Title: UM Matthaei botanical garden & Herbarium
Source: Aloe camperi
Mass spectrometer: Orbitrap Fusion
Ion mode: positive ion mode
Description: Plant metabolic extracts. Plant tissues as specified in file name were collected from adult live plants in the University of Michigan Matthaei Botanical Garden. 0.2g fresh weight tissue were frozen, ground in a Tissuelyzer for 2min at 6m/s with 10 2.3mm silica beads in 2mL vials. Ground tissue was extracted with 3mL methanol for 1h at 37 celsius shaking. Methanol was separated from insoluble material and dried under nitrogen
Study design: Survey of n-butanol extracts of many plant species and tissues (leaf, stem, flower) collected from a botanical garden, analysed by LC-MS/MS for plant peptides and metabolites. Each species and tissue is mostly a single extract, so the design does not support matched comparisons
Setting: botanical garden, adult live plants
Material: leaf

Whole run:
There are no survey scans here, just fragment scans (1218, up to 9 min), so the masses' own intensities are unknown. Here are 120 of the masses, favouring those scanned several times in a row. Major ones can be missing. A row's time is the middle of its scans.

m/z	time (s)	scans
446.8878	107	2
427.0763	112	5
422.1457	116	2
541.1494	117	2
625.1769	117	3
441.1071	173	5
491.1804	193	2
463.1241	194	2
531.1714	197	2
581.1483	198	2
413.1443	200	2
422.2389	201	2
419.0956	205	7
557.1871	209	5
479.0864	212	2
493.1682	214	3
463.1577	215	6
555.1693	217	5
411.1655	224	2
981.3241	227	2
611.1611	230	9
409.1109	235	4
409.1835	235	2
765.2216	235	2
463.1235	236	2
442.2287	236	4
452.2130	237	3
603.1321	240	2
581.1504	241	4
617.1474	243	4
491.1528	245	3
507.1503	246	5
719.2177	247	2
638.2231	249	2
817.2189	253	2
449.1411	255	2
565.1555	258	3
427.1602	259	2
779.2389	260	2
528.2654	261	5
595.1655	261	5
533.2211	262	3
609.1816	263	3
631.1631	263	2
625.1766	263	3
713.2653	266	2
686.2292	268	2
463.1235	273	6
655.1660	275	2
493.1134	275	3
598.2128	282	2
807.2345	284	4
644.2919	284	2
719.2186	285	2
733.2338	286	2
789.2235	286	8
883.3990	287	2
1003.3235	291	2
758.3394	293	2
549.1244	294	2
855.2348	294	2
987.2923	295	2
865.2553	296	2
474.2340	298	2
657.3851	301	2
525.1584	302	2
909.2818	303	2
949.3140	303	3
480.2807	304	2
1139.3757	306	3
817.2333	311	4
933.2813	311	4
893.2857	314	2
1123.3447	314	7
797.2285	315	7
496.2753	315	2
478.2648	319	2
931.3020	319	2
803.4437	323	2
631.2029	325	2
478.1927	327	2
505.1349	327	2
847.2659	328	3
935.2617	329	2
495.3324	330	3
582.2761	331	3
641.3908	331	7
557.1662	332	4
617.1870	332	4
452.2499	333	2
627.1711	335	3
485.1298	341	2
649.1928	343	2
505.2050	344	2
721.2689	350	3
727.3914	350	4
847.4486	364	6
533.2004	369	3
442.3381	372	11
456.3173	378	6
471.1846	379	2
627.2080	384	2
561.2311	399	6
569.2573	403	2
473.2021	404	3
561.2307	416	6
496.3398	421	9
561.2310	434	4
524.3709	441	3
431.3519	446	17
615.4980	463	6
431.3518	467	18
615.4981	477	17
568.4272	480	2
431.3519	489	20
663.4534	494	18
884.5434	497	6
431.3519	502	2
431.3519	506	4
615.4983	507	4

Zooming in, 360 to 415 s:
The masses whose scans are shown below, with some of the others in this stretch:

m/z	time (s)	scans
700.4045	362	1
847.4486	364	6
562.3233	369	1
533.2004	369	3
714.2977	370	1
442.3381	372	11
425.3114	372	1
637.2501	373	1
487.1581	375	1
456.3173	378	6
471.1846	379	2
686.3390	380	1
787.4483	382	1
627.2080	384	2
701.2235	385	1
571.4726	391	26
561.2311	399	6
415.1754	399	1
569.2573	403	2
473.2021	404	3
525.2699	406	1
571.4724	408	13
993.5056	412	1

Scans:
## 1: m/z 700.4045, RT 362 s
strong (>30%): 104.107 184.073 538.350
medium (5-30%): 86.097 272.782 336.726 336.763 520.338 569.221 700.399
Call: Formula candidates: C39H58NO10+, score 0.28. By mass alone: 104.107 C5H14NO+, 86.097 C5H12N+. Often a marker: 104.107 (choline); isomers are possible.

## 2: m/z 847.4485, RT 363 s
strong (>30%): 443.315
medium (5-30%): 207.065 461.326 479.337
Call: Tentative composition C40H67N2O17+. This ion alone may not settle the call. (p = 0.59).
Annotated peaks:
207.065 = C11H11O4+
443.315 = C28H43O4+
461.326 = C28H45O5+
479.337 = C28H47O6+

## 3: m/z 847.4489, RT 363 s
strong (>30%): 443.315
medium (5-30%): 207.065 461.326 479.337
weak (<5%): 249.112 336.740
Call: Tentative composition C43H68NaO15+. This ion alone may not settle the call. (p = 0.62).
Annotated peaks:
207.065 = C11H11O4+
249.112 = C14H17O4+

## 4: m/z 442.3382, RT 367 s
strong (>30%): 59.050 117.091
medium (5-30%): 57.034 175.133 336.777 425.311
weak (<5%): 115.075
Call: [M+NH4]+ of C21H44O8, probably PPG (7), CC(O)COC(C)COC(C)COC(C)COC(C)COC(C)COC(C)CO. (p = 0.86). Class: Organooxygen compounds.
Chance of each structure for C21H44O8 [M+NH4]+:
PPG (7), CC(O)COC(C)COC(C)COC(C)COC(C)COC(C)COC(C)CO, p=86%
CC(O)COCC(C)OCC(C)OCC(C)OCC(C)OCC(C)OCC(C)O, p=3%
none of these, p=11%
Annotated peaks:
57.034 = C3H5O+
59.050 = C3H7O+
115.075 = C6H11O2+
117.091 = C6H13O2+
175.133 = C9H19O3+
425.311 = C21H45O8+ loss of NH3

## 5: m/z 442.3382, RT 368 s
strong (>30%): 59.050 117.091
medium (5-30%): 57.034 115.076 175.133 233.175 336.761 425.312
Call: [M+NH4]+ of C21H44O8, probably PPG (7), CC(O)COC(C)COC(C)COC(C)COC(C)COC(C)COC(C)CO. (p = 0.86). Class: Organooxygen compounds.
Chance of each structure for C21H44O8 [M+NH4]+:
PPG (7), CC(O)COC(C)COC(C)COC(C)COC(C)COC(C)COC(C)CO, p=86%
CC(O)COCC(C)OCC(C)OCC(C)OCC(C)OCC(C)OCC(C)O, p=3%
none of these, p=11%
Annotated peaks:
57.034 = C3H5O+
59.050 = C3H7O+
115.076 = C6H11O2+
117.091 = C6H13O2+
175.133 = C9H19O3+
233.175 = C12H25O4+
425.312 = C21H45O8+ loss of NH3

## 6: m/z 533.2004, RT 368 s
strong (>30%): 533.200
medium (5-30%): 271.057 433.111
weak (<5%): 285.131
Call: C25H34NaO11+; most likely C25H34O11 as [M+Na]+. No structure assigned. (p = 0.73).
Annotated peaks:
271.057 = C13H12NaO5+
285.131 = C12H22NaO6+
433.111 = C19H22NaO10+
533.200 = C25H34NaO11+ (precursor)

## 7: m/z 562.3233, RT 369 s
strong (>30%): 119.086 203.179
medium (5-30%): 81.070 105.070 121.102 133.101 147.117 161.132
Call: C27H48NO11+; most likely C27H44O11 as [M+NH4]+. No structure assigned. (p = 0.94).
Annotated peaks:
81.070 = C6H9+
105.070 = C8H9+
119.086 = C9H11+
121.102 = C9H13+
133.101 = C10H13+
147.117 = C11H15+
161.132 = C12H17+
203.179 = C15H23+

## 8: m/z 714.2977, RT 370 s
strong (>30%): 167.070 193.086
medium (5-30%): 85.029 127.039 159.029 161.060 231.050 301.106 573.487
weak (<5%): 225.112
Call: Tentative composition C33H48NO16+. (p = 0.79).
Annotated peaks:
85.029 = C4H5O2+
127.039 = C6H7O3+
159.029 = C6H7O5+
161.060 = C10H9O2+
167.070 = C9H11O3+
193.086 = C11H13O3+
225.112 = C12H17O4+
231.050 = C9H11O7+
301.106 = C17H17O5+

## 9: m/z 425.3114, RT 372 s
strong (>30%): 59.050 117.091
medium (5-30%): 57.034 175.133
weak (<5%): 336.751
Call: Elutes with scan 4, and the two masses fit one molecule, C21H44O8, as [M+NH4]+ there and [M+H]+ here. Neutral formula C21H44O8 ([M+H]+); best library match PPG (7), SMILES O(CC(C)O)C(C)COC(C)COC(C)COC(C)COC(C)COC(C)CO. No standard was run, so an isomer is possible. Compound class: Organic oxygen compounds / Organooxygen compounds.
Annotated peaks:
57.034 = C3H5O+
59.050 = C3H7O+
117.091 = C6H13O2+
175.133 = C9H19O3+

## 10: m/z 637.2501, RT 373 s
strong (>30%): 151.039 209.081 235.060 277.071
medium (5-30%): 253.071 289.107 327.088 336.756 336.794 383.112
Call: C29H42NaO14+; most likely C29H42O14 as [M+Na]+. No structure assigned. A better scan would help confirm this. (p = 0.73).
Annotated peaks:
151.039 = C8H7O3+
209.081 = C11H13O4+
235.060 = C12H11O5+
253.071 = C12H13O6+
277.071 = C14H13O6+
289.107 = C16H17O5+
327.088 = C18H15O6+
383.112 = C19H20NaO7+

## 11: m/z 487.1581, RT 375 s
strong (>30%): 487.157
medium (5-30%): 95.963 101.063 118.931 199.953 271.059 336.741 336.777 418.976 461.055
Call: Composition C23H28NaO10+; not identified further. A better scan would help confirm this.

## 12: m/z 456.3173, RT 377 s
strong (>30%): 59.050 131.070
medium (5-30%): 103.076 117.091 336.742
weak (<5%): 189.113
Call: C21H46NO9+; most likely C21H42O9 as [M+NH4]+. No structure assigned. (p = 0.99). Class: Organooxygen compounds.
Chance of each structure for C21H42O9 [M+NH4]+:
CC(O)COC(C)COC(C)COC(C)COC(C)COC(C)COC(C)C(=O)O (in silico), p=15%
CC(O)COC(C)COC(C)COC(C)COC(C)COC(C)COCCC(=O)O, p=5%
none of these, p=80%
Annotated peaks:
59.050 = C3H7O+
103.076 = C5H11O2+
117.091 = C6H13O2+
131.070 = C6H11O3+
189.113 = C9H17O4+

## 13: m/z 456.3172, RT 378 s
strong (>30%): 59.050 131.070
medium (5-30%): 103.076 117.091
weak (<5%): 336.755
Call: C21H46NO9+; most likely C21H42O9 as [M+NH4]+. No structure assigned. (p = 0.99). Class: Organooxygen compounds.
Chance of each structure for C21H42O9 [M+NH4]+:
CC(O)COC(C)COC(C)COC(C)COC(C)COC(C)COC(C)C(=O)O (in silico), p=15%
CC(O)COC(C)COC(C)COC(C)COC(C)COC(C)COCCC(=O)O, p=5%
none of these, p=80%
Annotated peaks:
59.050 = C3H7O+
103.076 = C5H11O2+
117.091 = C6H13O2+
131.070 = C6H11O3+

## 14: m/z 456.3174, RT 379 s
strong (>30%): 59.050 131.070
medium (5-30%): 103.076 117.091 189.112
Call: C21H46NO9+; most likely C21H42O9 as [M+NH4]+. No structure assigned. (p = 0.99). Class: Organooxygen compounds.
Chance of each structure for C21H42O9 [M+NH4]+:
CC(O)COC(C)COC(C)COC(C)COC(C)COC(C)COC(C)C(=O)O (in silico), p=15%
CC(O)COC(C)COC(C)COC(C)COC(C)COC(C)COCCC(=O)O, p=5%
none of these, p=80%
Annotated peaks:
59.050 = C3H7O+
103.076 = C5H11O2+
117.091 = C6H13O2+
131.070 = C6H11O3+
189.112 = C9H17O4+

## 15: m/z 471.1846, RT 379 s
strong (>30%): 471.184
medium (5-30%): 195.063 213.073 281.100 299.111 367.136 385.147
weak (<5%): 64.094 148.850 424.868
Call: [M+Na]+ of C20H32O11, probably CC(O)CC(=O)OC(C)CC(=O)OC(C)CC(=O)OC(C)CC(=O)OC(C)CC(=O)O. (p = 0.78). Class: Carboxylic acids and derivatives.
Chance of each structure for C20H32O11 [M+Na]+:
CC(O)CC(=O)OC(C)CC(=O)OC(C)CC(=O)OC(C)CC(=O)OC(C)CC(=O)O, p=78%
none of these, p=22%
Annotated peaks:
195.063 = C8H12NaO4+
213.073 = C8H14NaO5+
281.100 = C12H18NaO6+
299.111 = C12H20NaO7+
367.136 = C16H24NaO8+
385.147 = C16H26NaO9+ loss of C4H6O2
471.184 = C20H32NaO11+ (precursor)

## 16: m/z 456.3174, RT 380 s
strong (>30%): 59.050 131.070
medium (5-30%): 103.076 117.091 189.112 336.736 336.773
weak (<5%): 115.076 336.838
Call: C21H46NO9+; most likely C21H42O9 as [M+NH4]+. No structure assigned. (p = 0.99). Class: Organooxygen compounds.
Chance of each structure for C21H42O9 [M+NH4]+:
CC(O)COC(C)COC(C)COC(C)COC(C)COC(C)COC(C)C(=O)O (in silico), p=15%
CC(O)COC(C)COC(C)COC(C)COC(C)COC(C)COCCC(=O)O, p=5%
none of these, p=80%
Annotated peaks:
59.050 = C3H7O+
103.076 = C5H11O2+
115.076 = C6H11O2+
117.091 = C6H13O2+
131.070 = C6H11O3+
189.112 = C9H17O4+

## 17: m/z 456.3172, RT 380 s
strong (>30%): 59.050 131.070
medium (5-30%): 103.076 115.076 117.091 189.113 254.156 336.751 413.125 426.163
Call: C21H46NO9+; most likely C21H42O9 as [M+NH4]+. No structure assigned. (p = 0.98). Class: Organooxygen compounds.
Chance of each structure for C21H42O9 [M+NH4]+:
CC(O)COC(C)COC(C)COC(C)COC(C)COC(C)COC(C)C(=O)O (in silico), p=15%
CC(O)COC(C)COC(C)COC(C)COC(C)COC(C)COCCC(=O)O, p=5%
none of these, p=80%
Annotated peaks:
59.050 = C3H7O+
103.076 = C5H11O2+
115.076 = C6H11O2+
117.091 = C6H13O2+
131.070 = C6H11O3+
189.113 = C9H17O4+

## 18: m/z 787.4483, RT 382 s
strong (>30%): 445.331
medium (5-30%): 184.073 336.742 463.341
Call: Tentative composition C40H67O15+. (p = 0.68).
Annotated peaks:
445.331 = C28H45O4+
463.341 = C28H47O5+

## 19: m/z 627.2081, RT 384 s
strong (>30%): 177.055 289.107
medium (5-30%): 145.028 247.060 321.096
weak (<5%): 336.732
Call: Composition C32H35O13+; not identified further. (p = 0.97).
Annotated peaks:
145.028 = C9H5O2+
177.055 = C10H9O3+
247.060 = C13H11O5+
289.107 = C16H17O5+
321.096 = C16H17O7+

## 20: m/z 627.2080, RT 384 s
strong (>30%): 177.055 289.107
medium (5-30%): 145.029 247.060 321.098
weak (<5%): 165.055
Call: Composition C32H35O13+; not identified further. (p = 0.97).
Annotated peaks:
145.029 = C9H5O2+
165.055 = C9H9O3+
177.055 = C10H9O3+
247.060 = C13H11O5+
289.107 = C16H17O5+
321.098 = C16H17O7+

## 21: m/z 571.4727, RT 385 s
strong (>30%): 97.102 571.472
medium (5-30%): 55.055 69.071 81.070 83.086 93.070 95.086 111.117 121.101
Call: Composition C37H63O4+; not identified further. (p = 0.99). Class: Glycerolipids.
Annotated peaks:
55.055 = C4H7+
69.071 = C5H9+
81.070 = C6H9+
83.086 = C6H11+
93.070 = C7H9+
95.086 = C7H11+
97.102 = C7H13+
111.117 = C8H15+
121.101 = C9H13+
571.472 = C37H63O4+ (precursor)

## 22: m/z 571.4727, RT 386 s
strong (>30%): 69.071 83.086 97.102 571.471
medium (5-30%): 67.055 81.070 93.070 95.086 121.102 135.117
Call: Composition C37H63O4+; not identified further. (p = 0.99). Class: Glycerolipids.
Annotated peaks:
67.055 = C5H7+
69.071 = C5H9+
81.070 = C6H9+
83.086 = C6H11+
93.070 = C7H9+
95.086 = C7H11+
97.102 = C7H13+
121.102 = C9H13+
135.117 = C10H15+
571.471 = C37H63O4+ (precursor)

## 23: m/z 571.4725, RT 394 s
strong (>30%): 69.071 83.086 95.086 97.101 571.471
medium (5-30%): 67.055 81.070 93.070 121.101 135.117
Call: Composition C37H63O4+; not identified further. (p = 0.99). Class: Glycerolipids.
Annotated peaks:
67.055 = C5H7+
69.071 = C5H9+
81.070 = C6H9+
83.086 = C6H11+
93.070 = C7H9+
95.086 = C7H11+
97.101 = C7H13+
121.101 = C9H13+
135.117 = C10H15+
571.471 = C37H63O4+ (precursor)

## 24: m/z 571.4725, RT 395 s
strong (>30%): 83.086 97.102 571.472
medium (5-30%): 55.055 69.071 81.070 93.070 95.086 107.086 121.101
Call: Composition C37H63O4+; not identified further. (p = 0.99). Class: Glycerolipids.
Annotated peaks:
55.055 = C4H7+
69.071 = C5H9+
81.070 = C6H9+
83.086 = C6H11+
93.070 = C7H9+
95.086 = C7H11+
97.102 = C7H13+
107.086 = C8H11+
121.101 = C9H13+
571.472 = C37H63O4+ (precursor)

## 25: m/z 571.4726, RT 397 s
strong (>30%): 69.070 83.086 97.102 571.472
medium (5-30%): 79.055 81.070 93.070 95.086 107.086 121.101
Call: Composition C37H63O4+; not identified further. (p = 0.99). Class: Glycerolipids.
Annotated peaks:
69.070 = C5H9+
79.055 = C6H7+
81.070 = C6H9+
83.086 = C6H11+
93.070 = C7H9+
95.086 = C7H11+
97.102 = C7H13+
107.086 = C8H11+
121.101 = C9H13+
571.472 = C37H63O4+ (precursor)

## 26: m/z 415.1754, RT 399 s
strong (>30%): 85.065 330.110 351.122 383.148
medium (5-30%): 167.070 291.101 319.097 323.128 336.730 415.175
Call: Tentative composition C23H27O7+. (p = 0.79).
Annotated peaks:
85.065 = C5H9O+
167.070 = C9H11O3+
319.097 = C20H15O4+
323.128 = C20H19O4+ loss of C3H8O3
330.110 = C18H18O6+•
351.122 = C21H19O5+
383.148 = C22H23O6+ loss of CH4O
415.175 = C23H27O7+ (precursor)

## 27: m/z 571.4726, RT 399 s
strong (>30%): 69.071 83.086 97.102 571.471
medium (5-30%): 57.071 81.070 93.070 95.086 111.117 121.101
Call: Composition C37H63O4+; not identified further. (p = 0.99). Class: Glycerolipids.
Annotated peaks:
57.071 = C4H9+
69.071 = C5H9+
81.070 = C6H9+
83.086 = C6H11+
93.070 = C7H9+
95.086 = C7H11+
97.102 = C7H13+
111.117 = C8H15+
121.101 = C9H13+
571.471 = C37H63O4+ (precursor)

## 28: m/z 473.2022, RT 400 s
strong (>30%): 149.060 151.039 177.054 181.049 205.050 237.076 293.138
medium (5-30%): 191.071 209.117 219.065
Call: Composition C22H33O11+; not identified further. (p = 0.95).
Annotated peaks:
149.060 = C9H9O2+
151.039 = C8H7O3+
177.054 = C10H9O3+
181.049 = C9H9O4+
191.071 = C11H11O3+
205.050 = C11H9O4+
209.117 = C12H17O3+
219.065 = C12H11O4+
237.076 = C12H13O5+
293.138 = C16H21O5+

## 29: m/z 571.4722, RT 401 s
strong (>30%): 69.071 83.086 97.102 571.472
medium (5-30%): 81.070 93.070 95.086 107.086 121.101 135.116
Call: Composition C37H63O4+; not identified further. (p = 0.99). Class: Glycerolipids.
Annotated peaks:
69.071 = C5H9+
81.070 = C6H9+
83.086 = C6H11+
93.070 = C7H9+
95.086 = C7H11+
97.102 = C7H13+
107.086 = C8H11+
121.101 = C9H13+
135.116 = C10H15+
571.472 = C37H63O4+ (precursor)

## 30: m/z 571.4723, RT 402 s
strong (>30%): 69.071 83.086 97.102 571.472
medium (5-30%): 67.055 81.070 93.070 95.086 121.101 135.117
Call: Composition C37H63O4+; not identified further. (p = 0.99). Class: Glycerolipids.
Annotated peaks:
67.055 = C5H7+
69.071 = C5H9+
81.070 = C6H9+
83.086 = C6H11+
93.070 = C7H9+
95.086 = C7H11+
97.102 = C7H13+
121.101 = C9H13+
135.117 = C10H15+
571.472 = C37H63O4+ (precursor)

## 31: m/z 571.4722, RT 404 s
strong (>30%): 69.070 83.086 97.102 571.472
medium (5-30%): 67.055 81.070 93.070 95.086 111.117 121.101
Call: Composition C37H63O4+; not identified further. (p = 0.99). Class: Glycerolipids.
Annotated peaks:
67.055 = C5H7+
69.070 = C5H9+
81.070 = C6H9+
83.086 = C6H11+
93.070 = C7H9+
95.086 = C7H11+
97.102 = C7H13+
111.117 = C8H15+
121.101 = C9H13+
571.472 = C37H63O4+ (precursor)

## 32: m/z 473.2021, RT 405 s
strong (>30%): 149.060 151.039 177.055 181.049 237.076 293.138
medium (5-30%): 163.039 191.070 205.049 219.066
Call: Composition C22H33O11+; not identified further. (p = 0.95).
Annotated peaks:
149.060 = C9H9O2+
151.039 = C8H7O3+
163.039 = C9H7O3+
177.055 = C10H9O3+
181.049 = C9H9O4+
191.070 = C11H11O3+
205.049 = C11H9O4+
219.066 = C12H11O4+
237.076 = C12H13O5+
293.138 = C16H21O5+

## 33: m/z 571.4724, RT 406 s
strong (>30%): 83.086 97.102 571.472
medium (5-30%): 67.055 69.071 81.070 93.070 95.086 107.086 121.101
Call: Composition C37H63O4+; not identified further. (p = 0.99). Class: Glycerolipids.
Annotated peaks:
67.055 = C5H7+
69.071 = C5H9+
81.070 = C6H9+
83.086 = C6H11+
93.070 = C7H9+
95.086 = C7H11+
97.102 = C7H13+
107.086 = C8H11+
121.101 = C9H13+
571.472 = C37H63O4+ (precursor)

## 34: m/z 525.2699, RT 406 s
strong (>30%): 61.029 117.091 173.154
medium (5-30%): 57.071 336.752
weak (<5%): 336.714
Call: Formula candidates: C27H41O10+, score 0.60. The first would be C27H40O10 as [M+H]+. Assuming C27H41O10+: assigned ions: 173.154 C10H21O2+, 117.091 C6H13O2+, 61.029 C2H5O2+, 57.071 C4H9+.

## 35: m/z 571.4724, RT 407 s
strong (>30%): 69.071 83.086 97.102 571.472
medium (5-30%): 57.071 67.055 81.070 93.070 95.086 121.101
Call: Composition C37H63O4+; not identified further. (p = 0.99). Class: Glycerolipids.
Annotated peaks:
57.071 = C4H9+
67.055 = C5H7+
69.071 = C5H9+
81.070 = C6H9+
83.086 = C6H11+
93.070 = C7H9+
95.086 = C7H11+
97.102 = C7H13+
121.101 = C9H13+
571.472 = C37H63O4+ (precursor)

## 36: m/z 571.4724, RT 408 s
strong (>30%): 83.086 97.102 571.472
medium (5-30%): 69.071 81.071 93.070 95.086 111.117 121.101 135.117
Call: Composition C37H63O4+; not identified further. (p = 0.99). Class: Glycerolipids.
Annotated peaks:
69.071 = C5H9+
81.071 = C6H9+
83.086 = C6H11+
93.070 = C7H9+
95.086 = C7H11+
97.102 = C7H13+
111.117 = C8H15+
121.101 = C9H13+
135.117 = C10H15+
571.472 = C37H63O4+ (precursor)

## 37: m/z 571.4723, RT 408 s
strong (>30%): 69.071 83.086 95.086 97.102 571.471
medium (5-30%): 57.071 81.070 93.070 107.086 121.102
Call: Composition C37H63O4+; not identified further. (p = 0.99). Class: Glycerolipids.
Annotated peaks:
57.071 = C4H9+
69.071 = C5H9+
81.070 = C6H9+
83.086 = C6H11+
93.070 = C7H9+
95.086 = C7H11+
97.102 = C7H13+
107.086 = C8H11+
121.102 = C9H13+
571.471 = C37H63O4+ (precursor)

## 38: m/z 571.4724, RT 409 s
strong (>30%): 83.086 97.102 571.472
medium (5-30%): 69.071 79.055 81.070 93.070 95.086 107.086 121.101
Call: Composition C37H63O4+; not identified further. (p = 0.99). Class: Glycerolipids.
Annotated peaks:
69.071 = C5H9+
79.055 = C6H7+
81.070 = C6H9+
83.086 = C6H11+
93.070 = C7H9+
95.086 = C7H11+
97.102 = C7H13+
107.086 = C8H11+
121.101 = C9H13+
571.472 = C37H63O4+ (precursor)

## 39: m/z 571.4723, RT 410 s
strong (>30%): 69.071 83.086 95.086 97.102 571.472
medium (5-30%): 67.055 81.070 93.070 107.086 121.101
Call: Composition C37H63O4+; not identified further. (p = 0.99). Class: Glycerolipids.
Annotated peaks:
67.055 = C5H7+
69.071 = C5H9+
81.070 = C6H9+
83.086 = C6H11+
93.070 = C7H9+
95.086 = C7H11+
97.102 = C7H13+
107.086 = C8H11+
121.101 = C9H13+
571.472 = C37H63O4+ (precursor)

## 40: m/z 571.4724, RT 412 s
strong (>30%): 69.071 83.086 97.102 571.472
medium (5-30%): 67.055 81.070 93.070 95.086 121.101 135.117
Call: Composition C37H63O4+; not identified further. (p = 0.99). Class: Glycerolipids.
Annotated peaks:
67.055 = C5H7+
69.071 = C5H9+
81.070 = C6H9+
83.086 = C6H11+
93.070 = C7H9+
95.086 = C7H11+
97.102 = C7H13+
121.101 = C9H13+
135.117 = C10H15+
571.472 = C37H63O4+ (precursor)

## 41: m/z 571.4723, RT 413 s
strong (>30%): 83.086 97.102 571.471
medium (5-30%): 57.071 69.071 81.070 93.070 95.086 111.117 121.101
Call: Composition C37H63O4+; not identified further. (p = 0.99). Class: Glycerolipids.
Annotated peaks:
57.071 = C4H9+
69.071 = C5H9+
81.070 = C6H9+
83.086 = C6H11+
93.070 = C7H9+
95.086 = C7H11+
97.102 = C7H13+
111.117 = C8H15+
121.101 = C9H13+
571.471 = C37H63O4+ (precursor)

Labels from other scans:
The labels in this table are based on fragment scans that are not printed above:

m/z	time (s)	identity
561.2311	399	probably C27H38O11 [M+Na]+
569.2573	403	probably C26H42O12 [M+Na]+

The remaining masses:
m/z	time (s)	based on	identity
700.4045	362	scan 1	no label
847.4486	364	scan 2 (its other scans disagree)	tentatively C40H67N2O17+
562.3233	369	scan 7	probably C27H44O11 [M+NH4]+
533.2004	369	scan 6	probably C25H34O11 [M+Na]+
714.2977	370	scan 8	tentatively C33H48NO16+
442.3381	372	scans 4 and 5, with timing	probably [M+NH4]+ of the molecule that gives 425.3114 (putatively PPG (7)), usually a lab contaminant
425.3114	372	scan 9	putatively PPG (7), C21H44O8 [M+H]+, usually a lab contaminant
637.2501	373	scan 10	probably C29H42O14 [M+Na]+
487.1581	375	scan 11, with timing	probably C23H28NaO10+, though it may just be [M+K]+ of the molecule that gives 471.1846 (C20H32O11)
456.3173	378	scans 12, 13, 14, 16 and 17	probably C21H42O9 [M+NH4]+
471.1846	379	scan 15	likely CC(O)CC(=O)OC(C)CC(=O)OC(C)CC(=O)OC(C)CC(=O)OC(C)CC(=O)O, C20H32O11 [M+Na]+
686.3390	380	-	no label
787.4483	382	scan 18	tentatively C40H67O15+
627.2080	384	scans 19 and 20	C32H35O13+
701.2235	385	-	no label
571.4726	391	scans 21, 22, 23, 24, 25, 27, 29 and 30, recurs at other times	C37H63O4+ (perhaps background, or a peak's tail)
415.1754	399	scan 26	tentatively C23H27O7+
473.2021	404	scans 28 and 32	C22H33O11+
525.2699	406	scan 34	no label
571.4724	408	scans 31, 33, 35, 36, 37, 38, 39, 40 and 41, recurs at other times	C37H63O4+ (perhaps background, or a peak's tail)
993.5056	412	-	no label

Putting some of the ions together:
- At 372 s, 2 masses probably come from one molecule, putatively PPG (7) (C21H44O8), usually a lab contaminant: 425.3114 [M+H]+ and 442.3381 [M+NH4]+.